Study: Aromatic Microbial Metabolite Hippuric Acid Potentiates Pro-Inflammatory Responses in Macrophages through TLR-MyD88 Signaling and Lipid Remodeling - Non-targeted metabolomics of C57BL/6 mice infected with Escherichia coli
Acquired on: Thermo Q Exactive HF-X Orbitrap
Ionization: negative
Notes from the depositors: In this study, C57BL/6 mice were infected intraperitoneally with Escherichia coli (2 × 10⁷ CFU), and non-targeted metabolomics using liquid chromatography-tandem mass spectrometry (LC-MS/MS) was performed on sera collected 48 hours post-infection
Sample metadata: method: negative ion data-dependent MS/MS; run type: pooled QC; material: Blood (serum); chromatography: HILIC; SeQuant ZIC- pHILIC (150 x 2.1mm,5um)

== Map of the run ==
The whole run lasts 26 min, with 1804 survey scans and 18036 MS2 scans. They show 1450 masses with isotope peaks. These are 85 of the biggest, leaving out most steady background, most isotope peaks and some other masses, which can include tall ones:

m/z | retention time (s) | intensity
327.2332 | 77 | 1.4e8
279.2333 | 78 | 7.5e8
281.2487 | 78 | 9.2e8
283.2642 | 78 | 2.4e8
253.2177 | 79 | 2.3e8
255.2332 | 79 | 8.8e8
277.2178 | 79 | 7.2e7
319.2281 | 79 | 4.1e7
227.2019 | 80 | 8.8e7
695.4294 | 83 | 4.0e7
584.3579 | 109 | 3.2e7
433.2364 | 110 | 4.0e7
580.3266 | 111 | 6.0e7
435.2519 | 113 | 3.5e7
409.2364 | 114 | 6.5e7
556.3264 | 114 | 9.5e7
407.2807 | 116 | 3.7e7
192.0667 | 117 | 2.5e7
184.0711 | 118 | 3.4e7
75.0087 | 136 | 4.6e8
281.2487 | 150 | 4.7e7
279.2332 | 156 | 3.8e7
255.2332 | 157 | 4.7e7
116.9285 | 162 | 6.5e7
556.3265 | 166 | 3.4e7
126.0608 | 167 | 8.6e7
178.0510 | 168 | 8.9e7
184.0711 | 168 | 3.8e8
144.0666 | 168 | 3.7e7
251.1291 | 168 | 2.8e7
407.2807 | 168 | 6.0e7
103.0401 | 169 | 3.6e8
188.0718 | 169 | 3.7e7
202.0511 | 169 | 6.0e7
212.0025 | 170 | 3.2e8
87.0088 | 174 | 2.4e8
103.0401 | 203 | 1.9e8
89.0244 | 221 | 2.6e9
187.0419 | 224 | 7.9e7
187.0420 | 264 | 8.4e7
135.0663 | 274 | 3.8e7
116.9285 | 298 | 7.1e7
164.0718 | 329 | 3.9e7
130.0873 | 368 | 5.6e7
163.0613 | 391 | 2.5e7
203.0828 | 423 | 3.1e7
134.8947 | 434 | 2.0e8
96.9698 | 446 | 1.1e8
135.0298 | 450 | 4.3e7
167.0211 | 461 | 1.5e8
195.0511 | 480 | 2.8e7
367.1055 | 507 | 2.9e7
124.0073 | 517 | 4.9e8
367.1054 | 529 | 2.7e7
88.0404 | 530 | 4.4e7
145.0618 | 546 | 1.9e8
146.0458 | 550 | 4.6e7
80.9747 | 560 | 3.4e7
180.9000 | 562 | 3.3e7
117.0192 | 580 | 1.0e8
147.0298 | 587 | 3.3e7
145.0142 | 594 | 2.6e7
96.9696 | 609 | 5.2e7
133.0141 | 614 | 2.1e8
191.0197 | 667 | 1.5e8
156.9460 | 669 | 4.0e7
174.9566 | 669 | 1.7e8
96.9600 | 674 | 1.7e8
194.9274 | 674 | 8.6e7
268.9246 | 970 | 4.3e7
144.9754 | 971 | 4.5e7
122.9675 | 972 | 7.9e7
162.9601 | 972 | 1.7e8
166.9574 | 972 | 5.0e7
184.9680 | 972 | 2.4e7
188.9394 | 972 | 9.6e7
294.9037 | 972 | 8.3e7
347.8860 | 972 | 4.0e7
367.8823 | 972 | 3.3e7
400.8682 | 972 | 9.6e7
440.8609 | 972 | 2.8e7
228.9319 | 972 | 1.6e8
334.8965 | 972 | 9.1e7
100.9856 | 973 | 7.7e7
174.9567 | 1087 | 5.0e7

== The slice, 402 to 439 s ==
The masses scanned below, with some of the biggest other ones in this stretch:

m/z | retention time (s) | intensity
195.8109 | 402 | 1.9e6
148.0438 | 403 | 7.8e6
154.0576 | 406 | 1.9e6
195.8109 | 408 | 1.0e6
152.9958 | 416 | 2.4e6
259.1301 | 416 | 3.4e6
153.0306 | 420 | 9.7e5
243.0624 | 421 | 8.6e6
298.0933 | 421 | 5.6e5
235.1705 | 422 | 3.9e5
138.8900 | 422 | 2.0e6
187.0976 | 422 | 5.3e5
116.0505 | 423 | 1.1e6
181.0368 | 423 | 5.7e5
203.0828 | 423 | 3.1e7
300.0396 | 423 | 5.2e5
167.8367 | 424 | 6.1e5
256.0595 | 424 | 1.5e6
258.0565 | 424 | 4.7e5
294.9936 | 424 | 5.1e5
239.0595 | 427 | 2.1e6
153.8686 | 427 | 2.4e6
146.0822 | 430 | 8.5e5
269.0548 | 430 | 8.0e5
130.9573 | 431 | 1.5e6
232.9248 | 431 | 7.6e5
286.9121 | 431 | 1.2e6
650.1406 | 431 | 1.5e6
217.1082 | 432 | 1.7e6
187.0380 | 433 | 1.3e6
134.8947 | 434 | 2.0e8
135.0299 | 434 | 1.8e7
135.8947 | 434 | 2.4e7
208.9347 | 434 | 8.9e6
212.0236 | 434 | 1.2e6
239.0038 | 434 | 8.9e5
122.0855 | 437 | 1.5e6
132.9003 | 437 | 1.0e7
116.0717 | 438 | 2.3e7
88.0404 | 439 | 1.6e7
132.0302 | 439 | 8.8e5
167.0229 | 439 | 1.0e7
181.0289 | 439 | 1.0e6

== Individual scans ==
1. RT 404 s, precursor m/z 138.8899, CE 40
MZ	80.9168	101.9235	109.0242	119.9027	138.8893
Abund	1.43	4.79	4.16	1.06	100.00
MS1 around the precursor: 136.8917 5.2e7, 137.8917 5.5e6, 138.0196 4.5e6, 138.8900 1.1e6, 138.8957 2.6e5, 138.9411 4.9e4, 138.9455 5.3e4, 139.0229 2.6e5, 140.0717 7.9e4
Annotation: Likely inorganic or metal-containing ion.

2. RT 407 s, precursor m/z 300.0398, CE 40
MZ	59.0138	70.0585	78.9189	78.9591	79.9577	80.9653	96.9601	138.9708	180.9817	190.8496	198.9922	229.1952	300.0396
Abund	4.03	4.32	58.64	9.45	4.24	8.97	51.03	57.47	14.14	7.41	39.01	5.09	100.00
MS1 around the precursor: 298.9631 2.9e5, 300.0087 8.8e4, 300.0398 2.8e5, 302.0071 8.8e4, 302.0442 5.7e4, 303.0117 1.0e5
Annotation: The ion is C8H14NO9S-. Class: Organooxygen compounds.
Assigned peaks: 300.0396 precursor | 198.9922 C4H7O7S- (loss of C4H7NO2) | 180.9817 C4H5O6S- (loss of C4H9NO3) | 138.9708 C2H3O5S- (loss of C6H11NO4) | 96.9601 HO4S- | 80.9653 HO3S- | 59.0138 C2H3O2-

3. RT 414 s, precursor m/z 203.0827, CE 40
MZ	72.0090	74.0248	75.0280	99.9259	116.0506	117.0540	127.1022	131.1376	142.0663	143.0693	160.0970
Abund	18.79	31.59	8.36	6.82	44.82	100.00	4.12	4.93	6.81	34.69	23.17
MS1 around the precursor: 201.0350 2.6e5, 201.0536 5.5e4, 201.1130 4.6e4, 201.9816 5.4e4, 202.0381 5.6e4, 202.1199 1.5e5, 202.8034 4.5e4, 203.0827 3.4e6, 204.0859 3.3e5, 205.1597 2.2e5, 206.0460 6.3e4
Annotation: The ion is C11H11N2O2-. This scan alone may not settle the call. Much of the strong signal is not assigned to this ion.

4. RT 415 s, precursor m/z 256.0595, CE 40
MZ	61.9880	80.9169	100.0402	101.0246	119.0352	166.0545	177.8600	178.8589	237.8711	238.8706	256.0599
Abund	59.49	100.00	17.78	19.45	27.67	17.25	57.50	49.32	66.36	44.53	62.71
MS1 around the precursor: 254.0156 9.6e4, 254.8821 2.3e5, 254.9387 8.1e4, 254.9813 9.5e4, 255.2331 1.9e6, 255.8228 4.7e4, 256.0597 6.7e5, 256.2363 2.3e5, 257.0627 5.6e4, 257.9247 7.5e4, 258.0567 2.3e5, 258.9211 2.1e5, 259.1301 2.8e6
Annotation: No annotation.

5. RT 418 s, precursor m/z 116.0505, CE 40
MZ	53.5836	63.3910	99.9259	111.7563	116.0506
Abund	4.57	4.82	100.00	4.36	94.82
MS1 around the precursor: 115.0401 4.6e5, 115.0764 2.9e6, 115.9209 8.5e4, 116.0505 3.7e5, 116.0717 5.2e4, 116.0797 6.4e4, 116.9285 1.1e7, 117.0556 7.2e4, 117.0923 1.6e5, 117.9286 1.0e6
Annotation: Appears at about the same time as scan 3, which has this ion among its fragments, so it may be a piece formed before the scan. From this scan alone: The ion is C8H6N-. Possibly formed in the source.

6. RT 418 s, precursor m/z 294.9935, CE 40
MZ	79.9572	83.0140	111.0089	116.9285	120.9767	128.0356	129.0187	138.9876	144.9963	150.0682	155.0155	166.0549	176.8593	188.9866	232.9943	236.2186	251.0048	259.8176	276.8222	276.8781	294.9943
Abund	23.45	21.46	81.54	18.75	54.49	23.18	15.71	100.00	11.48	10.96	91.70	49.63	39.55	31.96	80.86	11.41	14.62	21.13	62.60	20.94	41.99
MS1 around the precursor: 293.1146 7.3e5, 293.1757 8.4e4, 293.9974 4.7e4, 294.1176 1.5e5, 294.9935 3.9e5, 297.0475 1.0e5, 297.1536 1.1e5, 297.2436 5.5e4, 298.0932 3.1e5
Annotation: Likely inorganic or metal-containing ion. This scan alone may not settle the call.

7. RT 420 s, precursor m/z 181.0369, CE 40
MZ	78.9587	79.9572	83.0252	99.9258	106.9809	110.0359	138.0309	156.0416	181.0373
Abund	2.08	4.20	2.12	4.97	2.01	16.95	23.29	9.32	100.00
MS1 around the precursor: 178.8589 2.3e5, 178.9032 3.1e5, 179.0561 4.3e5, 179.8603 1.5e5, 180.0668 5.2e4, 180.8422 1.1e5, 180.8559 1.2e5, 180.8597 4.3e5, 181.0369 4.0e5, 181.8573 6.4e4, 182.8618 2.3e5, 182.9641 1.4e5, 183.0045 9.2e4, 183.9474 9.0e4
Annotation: The ion is C6H5N4O3-.
Assigned peaks: 181.0373 precursor | 138.0309 C5H4N3O2- (loss of HNCO) | 110.0359 C4H4N3O- (loss of C2HNO2) | 83.0252 C3H3N2O- (loss of C3H2N2O2)

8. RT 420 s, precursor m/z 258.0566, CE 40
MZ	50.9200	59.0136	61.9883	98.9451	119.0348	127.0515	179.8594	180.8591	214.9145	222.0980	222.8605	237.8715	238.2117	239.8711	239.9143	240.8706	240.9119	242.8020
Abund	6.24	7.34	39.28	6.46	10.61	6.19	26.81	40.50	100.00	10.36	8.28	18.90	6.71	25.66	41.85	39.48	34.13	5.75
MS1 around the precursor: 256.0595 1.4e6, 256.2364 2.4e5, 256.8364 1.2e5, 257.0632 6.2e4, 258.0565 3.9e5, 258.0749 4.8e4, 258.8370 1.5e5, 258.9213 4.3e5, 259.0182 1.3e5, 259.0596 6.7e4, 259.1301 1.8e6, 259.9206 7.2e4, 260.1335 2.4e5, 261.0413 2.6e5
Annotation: Likely inorganic or metal-containing ion.

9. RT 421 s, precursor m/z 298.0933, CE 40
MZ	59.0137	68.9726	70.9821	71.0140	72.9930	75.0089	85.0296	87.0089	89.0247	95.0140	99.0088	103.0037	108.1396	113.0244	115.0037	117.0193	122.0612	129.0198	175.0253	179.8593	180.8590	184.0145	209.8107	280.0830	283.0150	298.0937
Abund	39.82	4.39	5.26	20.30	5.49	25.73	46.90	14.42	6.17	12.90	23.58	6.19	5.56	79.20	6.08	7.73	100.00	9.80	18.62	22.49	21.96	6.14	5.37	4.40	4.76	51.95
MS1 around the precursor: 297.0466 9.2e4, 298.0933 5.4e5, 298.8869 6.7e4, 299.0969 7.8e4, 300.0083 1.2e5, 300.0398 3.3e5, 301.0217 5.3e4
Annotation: C13H16NO7-; most likely C13H17NO7 as [M-H]-. No structure assigned.
Assigned peaks: 298.0937 precursor | 280.0830 C13H14NO6- (loss of H2O) | 175.0253 C6H7O6- (loss of C7H9NO) | 129.0198 C5H5O4- (loss of C8H11NO3) | 122.0612 C7H8NO- (loss of C6H8O6) | 117.0193 C4H5O4- (loss of C9H11NO3) | 115.0037 C4H3O4- (loss of C9H13NO3) | 113.0244 C5H5O3- (loss of C8H11NO4) | 103.0037 C3H3O4- (loss of C10H13NO3) | 99.0088 C4H3O3- (loss of C9H13NO4) | 95.0140 C5H3O2- | 89.0247 C3H5O3- | 87.0089 C3H3O3- | 85.0296 C4H5O2- | 75.0089 C2H3O3- | 72.9930 C2HO3- | 71.0140 C3H3O2- | 59.0137 C2H3O2-

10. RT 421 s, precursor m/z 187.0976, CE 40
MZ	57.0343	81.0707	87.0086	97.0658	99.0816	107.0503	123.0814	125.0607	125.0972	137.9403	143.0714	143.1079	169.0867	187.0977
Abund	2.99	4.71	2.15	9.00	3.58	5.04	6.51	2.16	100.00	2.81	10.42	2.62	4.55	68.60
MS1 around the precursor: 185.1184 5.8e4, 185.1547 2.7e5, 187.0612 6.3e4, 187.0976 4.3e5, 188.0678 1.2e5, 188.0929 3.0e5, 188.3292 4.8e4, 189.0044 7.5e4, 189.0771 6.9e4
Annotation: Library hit: Azelaic acid; C9H16O4; [M-H]-; OC(=O)CCCCCCCC(=O)O. Shorthand FA 9:1;O2.
Assigned peaks: 187.0977 precursor | 169.0867 C9H13O3- (loss of H2O) | 143.1079 C8H15O2- (loss of CO2) | 125.0972 C8H13O- (loss of CH2O3) | 123.0814 C8H11O- (loss of CH2O2 + H2O) | 97.0658 C6H9O- (loss of C3H6O3) | 57.0343 C3H5O- (loss of C6H10O3)

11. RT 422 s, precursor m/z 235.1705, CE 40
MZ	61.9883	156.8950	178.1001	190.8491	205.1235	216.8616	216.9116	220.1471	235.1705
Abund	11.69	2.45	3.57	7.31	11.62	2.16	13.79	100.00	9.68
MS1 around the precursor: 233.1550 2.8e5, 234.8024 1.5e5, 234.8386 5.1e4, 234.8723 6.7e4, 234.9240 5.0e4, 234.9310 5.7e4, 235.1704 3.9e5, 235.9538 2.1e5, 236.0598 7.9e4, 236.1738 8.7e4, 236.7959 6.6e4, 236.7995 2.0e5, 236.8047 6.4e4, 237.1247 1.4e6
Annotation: Tentative formulas, best first: C15H23O2-, score 0.70.

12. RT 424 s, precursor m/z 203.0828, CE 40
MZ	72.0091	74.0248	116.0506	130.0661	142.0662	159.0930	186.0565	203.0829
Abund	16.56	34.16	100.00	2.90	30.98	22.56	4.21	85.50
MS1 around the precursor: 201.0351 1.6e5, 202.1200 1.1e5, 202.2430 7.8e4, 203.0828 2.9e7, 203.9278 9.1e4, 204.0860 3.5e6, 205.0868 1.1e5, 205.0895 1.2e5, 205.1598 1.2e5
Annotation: C11H12N2O2, seen as [M-H]-. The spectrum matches Tryptophan, c1[nH]c2ccccc2c1CC(N)C(=O)O (MSI level 2).
Assigned peaks: 203.0829 precursor | 186.0565 C11H8NO2- (loss of NH3) | 159.0930 C10H11N2- (loss of CO2) | 142.0662 C10H8N- (loss of CH3NO2) | 130.0661 C9H8N- (loss of C2H3NO2) | 116.0506 C8H6N- (loss of C3H5NO2) | 74.0248 C2H4NO2- glycinate | 72.0091 C2H2NO2- (loss of C9H9N)

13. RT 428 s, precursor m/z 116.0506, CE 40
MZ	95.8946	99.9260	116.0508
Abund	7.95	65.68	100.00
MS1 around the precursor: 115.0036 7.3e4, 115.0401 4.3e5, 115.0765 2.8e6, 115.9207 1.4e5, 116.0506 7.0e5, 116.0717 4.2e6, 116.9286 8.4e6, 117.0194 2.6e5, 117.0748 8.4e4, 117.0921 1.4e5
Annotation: Comes out with scan 12, which has this ion among its fragments, so it may be a piece formed before the scan. Going by this scan only: Best ion formula, uncertain: C8H6N-. Possibly formed in the source. The spectrum may be mixed.

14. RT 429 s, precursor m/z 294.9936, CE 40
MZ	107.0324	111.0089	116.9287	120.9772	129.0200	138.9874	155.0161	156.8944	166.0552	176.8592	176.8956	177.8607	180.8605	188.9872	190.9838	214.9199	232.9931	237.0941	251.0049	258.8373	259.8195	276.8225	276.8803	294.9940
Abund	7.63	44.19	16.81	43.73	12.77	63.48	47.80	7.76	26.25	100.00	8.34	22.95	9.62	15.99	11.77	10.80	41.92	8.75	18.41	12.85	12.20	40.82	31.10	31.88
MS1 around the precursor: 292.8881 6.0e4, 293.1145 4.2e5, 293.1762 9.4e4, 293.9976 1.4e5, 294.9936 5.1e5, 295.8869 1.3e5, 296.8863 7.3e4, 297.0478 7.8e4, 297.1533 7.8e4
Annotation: Likely inorganic or metal-containing ion.

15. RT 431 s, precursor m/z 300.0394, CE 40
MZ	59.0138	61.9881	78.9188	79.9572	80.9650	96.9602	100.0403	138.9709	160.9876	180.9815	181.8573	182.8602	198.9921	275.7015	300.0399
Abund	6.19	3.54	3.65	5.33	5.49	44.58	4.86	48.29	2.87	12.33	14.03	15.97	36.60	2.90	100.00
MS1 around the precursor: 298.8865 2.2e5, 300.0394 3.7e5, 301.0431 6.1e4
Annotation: [M-H]- of C8H15NO9S; best candidate, uncertain: N-Acetylglucosamine 6-sulfate, CC(=O)NC1C(O)OC(COS(=O)(=O)O)C(O)C1O.
Assigned peaks: 300.0399 precursor | 198.9921 C4H7O7S- (loss of C4H7NO2) | 180.9815 C4H5O6S- (loss of C4H9NO3) | 138.9709 C2H3O5S- (loss of C6H11NO4) | 100.0403 C4H6NO2- (loss of C4H8O7S) | 96.9602 HO4S- | 80.9650 HO3S- | 59.0138 C2H3O2-
Chance of each structure for C8H15NO9S [M-H]-: N-Acetylglucosamine 6-sulfate, CC(=O)NC1C(O)OC(COS(=O)(=O)O)C(O)C1O 69% | N-Acetylgalactosamine 6-sulfate, CC(=O)NC(C=O)C(O)C(O)C(O)COS(=O)(=O)O 3% | something else 28%

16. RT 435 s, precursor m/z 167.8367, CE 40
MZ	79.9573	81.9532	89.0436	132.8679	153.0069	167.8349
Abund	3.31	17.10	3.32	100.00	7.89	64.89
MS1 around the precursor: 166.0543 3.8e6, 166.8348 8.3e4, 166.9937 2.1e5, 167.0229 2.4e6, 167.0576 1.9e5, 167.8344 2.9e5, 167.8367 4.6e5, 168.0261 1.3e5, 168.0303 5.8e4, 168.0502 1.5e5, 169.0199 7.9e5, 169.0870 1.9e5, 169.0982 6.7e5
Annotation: Likely inorganic or metal-containing ion. The spectrum may be mixed.

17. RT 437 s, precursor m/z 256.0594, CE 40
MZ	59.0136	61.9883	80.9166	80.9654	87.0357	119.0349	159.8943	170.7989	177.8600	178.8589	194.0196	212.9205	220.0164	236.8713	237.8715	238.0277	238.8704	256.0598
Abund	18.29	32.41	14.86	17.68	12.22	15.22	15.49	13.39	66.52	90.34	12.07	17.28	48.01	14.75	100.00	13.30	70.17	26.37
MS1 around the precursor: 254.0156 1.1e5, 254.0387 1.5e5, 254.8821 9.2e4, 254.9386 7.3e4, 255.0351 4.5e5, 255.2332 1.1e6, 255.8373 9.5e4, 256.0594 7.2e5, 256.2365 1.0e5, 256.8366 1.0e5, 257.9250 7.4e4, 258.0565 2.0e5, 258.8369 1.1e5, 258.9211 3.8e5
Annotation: Not annotated.

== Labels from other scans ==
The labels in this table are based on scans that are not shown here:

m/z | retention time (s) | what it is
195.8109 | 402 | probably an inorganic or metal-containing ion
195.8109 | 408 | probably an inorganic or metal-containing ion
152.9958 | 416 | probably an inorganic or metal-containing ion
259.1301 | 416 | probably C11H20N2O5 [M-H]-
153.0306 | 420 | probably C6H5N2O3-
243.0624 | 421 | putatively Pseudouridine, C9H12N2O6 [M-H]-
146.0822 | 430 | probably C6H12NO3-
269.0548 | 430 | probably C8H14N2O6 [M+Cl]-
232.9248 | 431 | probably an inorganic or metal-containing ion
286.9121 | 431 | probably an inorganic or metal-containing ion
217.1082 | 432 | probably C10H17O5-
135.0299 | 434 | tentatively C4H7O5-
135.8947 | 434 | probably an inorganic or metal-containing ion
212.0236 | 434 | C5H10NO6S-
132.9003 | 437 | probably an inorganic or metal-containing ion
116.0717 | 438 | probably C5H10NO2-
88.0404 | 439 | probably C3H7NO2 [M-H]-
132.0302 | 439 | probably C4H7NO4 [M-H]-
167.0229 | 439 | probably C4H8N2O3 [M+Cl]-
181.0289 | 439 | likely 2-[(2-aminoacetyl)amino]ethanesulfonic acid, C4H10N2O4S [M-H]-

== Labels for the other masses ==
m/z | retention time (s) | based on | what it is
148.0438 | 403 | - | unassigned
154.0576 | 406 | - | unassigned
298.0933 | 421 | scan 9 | probably C13H17NO7 [M-H]-
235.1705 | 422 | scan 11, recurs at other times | unassigned (perhaps background, or a peak's tail)
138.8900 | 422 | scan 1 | probably an inorganic or metal-containing ion
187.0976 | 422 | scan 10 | putatively Azelaic acid, C9H16O4 [M-H]-
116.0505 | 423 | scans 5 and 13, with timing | C8H6N-, probably an in-source fragment of the molecule that gives 203.0828 (putatively Tryptophan)
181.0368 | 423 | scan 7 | C6H5N4O3-
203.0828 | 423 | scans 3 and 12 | putatively Tryptophan, C11H12N2O2 [M-H]-
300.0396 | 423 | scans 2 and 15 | tentatively N-Acetylglucosamine 6-sulfate, C8H15NO9S [M-H]-
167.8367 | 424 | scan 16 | probably an inorganic or metal-containing ion
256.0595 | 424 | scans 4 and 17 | unassigned
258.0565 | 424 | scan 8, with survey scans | probably an isotope peak of 256.0595
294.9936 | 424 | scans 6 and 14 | probably an inorganic or metal-containing ion
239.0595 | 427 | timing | probably [M+Cl]- of the molecule that gives 203.0828 (putatively Tryptophan)
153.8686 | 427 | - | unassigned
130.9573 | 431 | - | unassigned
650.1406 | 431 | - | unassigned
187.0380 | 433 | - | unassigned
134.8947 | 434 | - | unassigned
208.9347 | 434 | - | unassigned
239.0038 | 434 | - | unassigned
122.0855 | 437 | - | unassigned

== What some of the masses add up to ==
- At 423 s, 3 masses probably come from one molecule, putatively Tryptophan (C11H12N2O2): 203.0828 [M-H]-, 239.0595 [M+Cl]- and 116.0505 fragment.